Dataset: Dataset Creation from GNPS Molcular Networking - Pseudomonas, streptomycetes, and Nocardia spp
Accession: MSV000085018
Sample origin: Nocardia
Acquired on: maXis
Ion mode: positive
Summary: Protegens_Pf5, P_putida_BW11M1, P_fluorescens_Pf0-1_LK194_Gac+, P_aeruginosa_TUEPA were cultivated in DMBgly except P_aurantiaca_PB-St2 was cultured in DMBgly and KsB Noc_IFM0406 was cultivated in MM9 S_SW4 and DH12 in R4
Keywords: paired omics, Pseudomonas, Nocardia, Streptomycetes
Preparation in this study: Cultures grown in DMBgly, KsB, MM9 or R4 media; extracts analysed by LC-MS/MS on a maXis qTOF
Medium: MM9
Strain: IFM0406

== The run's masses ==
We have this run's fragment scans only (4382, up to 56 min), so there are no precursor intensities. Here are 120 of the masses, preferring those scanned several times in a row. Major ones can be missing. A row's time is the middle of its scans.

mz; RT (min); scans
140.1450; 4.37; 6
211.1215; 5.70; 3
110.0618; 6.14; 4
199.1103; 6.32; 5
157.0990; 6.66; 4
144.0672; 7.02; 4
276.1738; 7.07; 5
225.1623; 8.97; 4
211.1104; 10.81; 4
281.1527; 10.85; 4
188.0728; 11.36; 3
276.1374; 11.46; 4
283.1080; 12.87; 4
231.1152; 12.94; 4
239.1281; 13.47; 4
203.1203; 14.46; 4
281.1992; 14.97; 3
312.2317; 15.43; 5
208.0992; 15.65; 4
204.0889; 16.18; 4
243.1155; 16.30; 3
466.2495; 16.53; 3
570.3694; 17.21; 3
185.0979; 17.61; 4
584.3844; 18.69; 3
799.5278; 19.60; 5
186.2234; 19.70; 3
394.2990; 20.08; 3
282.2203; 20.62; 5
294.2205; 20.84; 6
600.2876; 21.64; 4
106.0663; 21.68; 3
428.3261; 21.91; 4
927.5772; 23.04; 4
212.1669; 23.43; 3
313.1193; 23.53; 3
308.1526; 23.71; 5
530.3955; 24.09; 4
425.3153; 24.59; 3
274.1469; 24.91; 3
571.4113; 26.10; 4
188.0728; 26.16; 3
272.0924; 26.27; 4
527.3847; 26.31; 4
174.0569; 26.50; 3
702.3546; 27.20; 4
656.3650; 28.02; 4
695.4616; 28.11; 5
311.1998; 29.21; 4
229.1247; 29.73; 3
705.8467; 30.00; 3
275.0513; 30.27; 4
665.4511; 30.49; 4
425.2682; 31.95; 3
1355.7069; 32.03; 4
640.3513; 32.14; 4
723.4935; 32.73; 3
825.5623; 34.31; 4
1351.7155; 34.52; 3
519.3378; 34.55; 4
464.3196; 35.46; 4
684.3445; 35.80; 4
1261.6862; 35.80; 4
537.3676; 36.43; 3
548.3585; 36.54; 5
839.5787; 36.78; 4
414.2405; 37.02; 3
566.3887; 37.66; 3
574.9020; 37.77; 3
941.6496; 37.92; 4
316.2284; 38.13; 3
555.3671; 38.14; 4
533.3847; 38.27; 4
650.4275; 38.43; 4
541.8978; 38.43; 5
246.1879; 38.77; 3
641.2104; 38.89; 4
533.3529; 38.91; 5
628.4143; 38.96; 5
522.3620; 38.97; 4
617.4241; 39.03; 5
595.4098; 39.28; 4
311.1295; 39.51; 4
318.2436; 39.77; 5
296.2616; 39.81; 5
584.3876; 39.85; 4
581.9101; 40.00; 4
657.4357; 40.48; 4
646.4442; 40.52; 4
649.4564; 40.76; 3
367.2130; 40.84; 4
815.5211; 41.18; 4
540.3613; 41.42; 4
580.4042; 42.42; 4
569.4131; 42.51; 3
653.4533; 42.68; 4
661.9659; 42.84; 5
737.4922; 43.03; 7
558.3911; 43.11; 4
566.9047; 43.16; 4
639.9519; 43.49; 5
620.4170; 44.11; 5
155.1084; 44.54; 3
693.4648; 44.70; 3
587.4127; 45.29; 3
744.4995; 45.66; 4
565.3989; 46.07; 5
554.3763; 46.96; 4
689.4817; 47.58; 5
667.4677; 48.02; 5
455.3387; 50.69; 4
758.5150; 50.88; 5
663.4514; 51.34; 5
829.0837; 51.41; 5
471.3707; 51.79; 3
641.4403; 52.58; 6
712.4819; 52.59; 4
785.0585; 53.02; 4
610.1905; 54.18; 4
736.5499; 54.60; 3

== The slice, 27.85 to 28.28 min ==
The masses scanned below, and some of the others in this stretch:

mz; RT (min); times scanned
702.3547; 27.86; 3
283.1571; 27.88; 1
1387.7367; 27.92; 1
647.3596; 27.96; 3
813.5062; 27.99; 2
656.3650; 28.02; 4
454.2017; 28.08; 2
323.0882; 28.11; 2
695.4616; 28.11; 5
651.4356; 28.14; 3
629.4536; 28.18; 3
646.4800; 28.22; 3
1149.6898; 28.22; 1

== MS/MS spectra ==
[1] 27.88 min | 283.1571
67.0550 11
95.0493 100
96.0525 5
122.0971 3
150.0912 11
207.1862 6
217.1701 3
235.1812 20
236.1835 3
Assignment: Likely formula C15H22O5 ([M+H]+, ion C15H23O5+). Estimated probability 0.78.
Assigned peaks:
- 95.0493 C6H7O+
- 67.0550 C5H7+

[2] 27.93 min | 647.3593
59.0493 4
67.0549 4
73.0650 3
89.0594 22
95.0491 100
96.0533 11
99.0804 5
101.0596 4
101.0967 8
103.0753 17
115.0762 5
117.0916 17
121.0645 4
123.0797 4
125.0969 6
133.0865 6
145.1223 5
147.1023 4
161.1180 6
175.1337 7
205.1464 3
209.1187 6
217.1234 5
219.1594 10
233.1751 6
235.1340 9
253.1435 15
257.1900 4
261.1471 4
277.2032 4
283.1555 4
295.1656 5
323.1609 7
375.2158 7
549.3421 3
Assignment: Low-mass fragments fit 161.1180 C8H17O3+, 133.0865 C6H13O3+, 125.0969 C8H13O+, 117.0916 C6H13O2+, 101.0967 C6H13O+, 89.0594 C4H9O2+. Commonly read as 89.0594 (polyethylene glycol unit), though other structures fit. Tentative formulas, best first: C32H56O11P+, score 0.15.

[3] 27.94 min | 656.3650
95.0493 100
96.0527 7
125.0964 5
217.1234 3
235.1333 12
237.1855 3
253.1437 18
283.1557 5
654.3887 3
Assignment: Tentative formulas, best first: C40H50NO7+, score 0.11.

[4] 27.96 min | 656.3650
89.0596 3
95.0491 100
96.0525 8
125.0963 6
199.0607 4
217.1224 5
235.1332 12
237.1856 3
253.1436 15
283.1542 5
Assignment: Tentative formulas, best first: C40H50NO7+, score 0.22.

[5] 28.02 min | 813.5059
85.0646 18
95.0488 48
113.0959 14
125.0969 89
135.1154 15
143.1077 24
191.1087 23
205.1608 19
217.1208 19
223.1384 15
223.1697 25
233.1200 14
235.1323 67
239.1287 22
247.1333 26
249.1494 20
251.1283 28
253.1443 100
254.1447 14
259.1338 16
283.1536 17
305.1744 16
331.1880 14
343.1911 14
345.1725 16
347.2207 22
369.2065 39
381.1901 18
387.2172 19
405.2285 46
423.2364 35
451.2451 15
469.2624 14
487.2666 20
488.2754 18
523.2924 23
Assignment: Likely formula C43H72O14 ([M+H]+, ion C43H73O14+). Estimated probability 0.74.
Assigned peaks:
- 523.2924 C28H43O9+
- 488.2754 C28H40O7+•
- 469.2624 C21H41O11+
- 423.2364 C23H35O7+
- 405.2285 C23H33O6+
- 387.2172 C23H31O5+
- 381.1901 C20H29O7+
- 369.2065 C23H29O4+
- 347.2207 C21H31O4+
- 343.1911 C21H27O4+
- 305.1744 C18H25O4+
- 283.1536 C15H23O5+
- 259.1338 C16H19O3+
- 253.1443 C14H21O4+
- 251.1283 C14H19O4+
- 249.1494 C15H21O3+
- 247.1333 C15H19O3+
- 239.1287 C13H19O4+
- 235.1323 C14H19O3+
- 223.1697 C14H23O2+
- 143.1077 C8H15O2+
- 125.0969 C8H13O+
- 113.0959 C7H13O+
- 95.0488 C6H7O+
- 85.0646 C5H9O+

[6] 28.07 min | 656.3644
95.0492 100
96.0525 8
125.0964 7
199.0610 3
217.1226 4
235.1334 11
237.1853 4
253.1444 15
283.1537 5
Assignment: Tentative formulas, best first: C33H55NO10P+, score 0.14; C40H50NO7+, score 0.10.

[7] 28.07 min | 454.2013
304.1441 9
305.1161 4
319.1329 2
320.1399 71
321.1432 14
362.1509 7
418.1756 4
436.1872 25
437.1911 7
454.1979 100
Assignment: Likely formula C24H27N3O6 ([M+H]+, ion C24H28N3O6+). Estimated probability 0.86.
Assigned peaks:
- 454.1979 C24H28N3O6+ (precursor)
- 436.1872 C24H26N3O5+
- 418.1756 C24H24N3O4+
- 362.1509 C21H20N3O3+
- 320.1399 C19H18N3O2+
- 304.1441 C19H18N3O+

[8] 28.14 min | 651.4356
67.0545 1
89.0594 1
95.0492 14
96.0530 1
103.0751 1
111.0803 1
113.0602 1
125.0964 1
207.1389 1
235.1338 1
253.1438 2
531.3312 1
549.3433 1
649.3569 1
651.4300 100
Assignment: Low-mass fragments fit 113.0602 C6H9O2+, 89.0594 C4H9O2+.

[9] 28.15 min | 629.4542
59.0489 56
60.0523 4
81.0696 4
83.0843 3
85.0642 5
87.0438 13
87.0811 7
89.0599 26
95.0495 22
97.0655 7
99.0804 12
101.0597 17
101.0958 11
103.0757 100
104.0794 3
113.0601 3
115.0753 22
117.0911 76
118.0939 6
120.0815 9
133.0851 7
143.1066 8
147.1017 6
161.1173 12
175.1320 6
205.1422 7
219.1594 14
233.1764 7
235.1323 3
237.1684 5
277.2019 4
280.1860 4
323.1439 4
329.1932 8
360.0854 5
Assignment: Low-mass fragments fit 120.0815 C8H10N+, 97.0655 C6H9O+, 89.0599 C4H9O2+, 87.0811 C5H11O+, 87.0438 C4H7O2+, 59.0489 C3H7O+. Commonly read as 89.0599 (polyethylene glycol unit), though other structures fit. Tentative formulas, best first: C32H61N4O8+, score 0.09.

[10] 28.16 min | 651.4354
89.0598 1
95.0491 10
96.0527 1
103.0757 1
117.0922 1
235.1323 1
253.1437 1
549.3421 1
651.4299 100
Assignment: Low-mass fragments fit 117.0922 C6H13O2+, 89.0598 C4H9O2+.

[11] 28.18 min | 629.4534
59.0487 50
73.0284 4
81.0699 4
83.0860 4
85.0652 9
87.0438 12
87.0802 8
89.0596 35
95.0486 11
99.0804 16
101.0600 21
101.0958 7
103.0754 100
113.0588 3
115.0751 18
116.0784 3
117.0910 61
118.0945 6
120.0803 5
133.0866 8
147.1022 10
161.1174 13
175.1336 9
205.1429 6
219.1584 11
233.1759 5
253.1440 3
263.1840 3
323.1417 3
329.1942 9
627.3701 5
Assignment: Low-mass fragments fit 147.1022 C7H15O3+, 133.0866 C6H13O3+, 120.0803 C8H10N+, 89.0596 C4H9O2+, 87.0438 C4H7O2+, 59.0487 C3H7O+. Commonly read as 89.0596 (polyethylene glycol unit), though other structures fit. Tentative formulas, best first: C32H61N4O8+, score 0.08.

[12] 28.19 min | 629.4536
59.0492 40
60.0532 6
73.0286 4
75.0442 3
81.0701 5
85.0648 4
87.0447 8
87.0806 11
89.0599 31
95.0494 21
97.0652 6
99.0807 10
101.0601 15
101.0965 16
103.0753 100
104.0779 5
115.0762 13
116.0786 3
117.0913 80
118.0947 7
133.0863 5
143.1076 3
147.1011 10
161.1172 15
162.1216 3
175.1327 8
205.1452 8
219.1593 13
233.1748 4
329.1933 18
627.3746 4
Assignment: Low-mass fragments fit 115.0762 C6H11O2+, 89.0599 C4H9O2+, 87.0447 C4H7O2+, 81.0701 C6H9+, 59.0492 C3H7O+. Commonly read as 89.0599 (polyethylene glycol unit), though other structures fit.

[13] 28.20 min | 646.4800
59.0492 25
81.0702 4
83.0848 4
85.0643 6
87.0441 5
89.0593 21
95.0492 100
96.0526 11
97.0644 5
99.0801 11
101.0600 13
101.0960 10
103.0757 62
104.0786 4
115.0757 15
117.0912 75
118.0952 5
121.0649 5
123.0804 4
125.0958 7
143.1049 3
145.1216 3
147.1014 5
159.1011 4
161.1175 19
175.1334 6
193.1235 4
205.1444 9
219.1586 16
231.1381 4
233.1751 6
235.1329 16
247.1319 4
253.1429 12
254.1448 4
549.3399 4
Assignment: Low-mass fragments fit 89.0593 C4H9O2+, 87.0441 C4H7O2+, 59.0492 C3H7O+. Commonly read as 89.0593 (polyethylene glycol unit), though other structures fit.

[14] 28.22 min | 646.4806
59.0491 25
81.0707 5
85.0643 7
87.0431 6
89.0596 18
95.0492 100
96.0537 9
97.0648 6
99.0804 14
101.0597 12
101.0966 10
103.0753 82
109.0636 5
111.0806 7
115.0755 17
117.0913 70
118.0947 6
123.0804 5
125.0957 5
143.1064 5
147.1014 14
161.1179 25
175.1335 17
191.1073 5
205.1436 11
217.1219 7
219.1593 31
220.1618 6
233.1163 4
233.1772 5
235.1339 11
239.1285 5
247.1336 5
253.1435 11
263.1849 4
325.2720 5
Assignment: Low-mass fragments fit 161.1179 C8H17O3+, 101.0966 C6H13O+, 89.0596 C4H9O2+, 87.0431 C4H7O2+, 81.0707 C6H9+, 59.0491 C3H7O+. Commonly read as 89.0596 (polyethylene glycol unit), though other structures fit.

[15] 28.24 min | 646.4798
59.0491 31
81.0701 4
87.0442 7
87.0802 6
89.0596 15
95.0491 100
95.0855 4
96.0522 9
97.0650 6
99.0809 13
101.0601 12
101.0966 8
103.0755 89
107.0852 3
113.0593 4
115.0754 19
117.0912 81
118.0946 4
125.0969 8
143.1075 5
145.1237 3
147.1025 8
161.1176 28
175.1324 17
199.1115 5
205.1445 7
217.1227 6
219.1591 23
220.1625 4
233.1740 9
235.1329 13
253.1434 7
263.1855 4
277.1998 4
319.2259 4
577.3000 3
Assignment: Low-mass fragments fit 147.1025 C7H15O3+, 143.1075 C8H15O2+, 125.0969 C8H13O+, 89.0596 C4H9O2+, 87.0442 C4H7O2+, 59.0491 C3H7O+.

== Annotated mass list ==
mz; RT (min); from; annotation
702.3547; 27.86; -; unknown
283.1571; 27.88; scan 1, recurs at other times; probably C15H22O5 [M+H]+ (perhaps background, or a peak's tail)
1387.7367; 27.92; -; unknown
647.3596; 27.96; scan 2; unknown
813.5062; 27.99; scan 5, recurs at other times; probably C43H72O14 [M+H]+ (perhaps background, or a peak's tail)
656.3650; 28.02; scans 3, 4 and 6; unknown
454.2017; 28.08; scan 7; probably C24H27N3O6 [M+H]+
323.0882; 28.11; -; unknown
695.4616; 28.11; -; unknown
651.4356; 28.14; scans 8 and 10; unknown
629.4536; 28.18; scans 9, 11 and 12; unknown
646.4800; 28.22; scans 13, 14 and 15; unknown
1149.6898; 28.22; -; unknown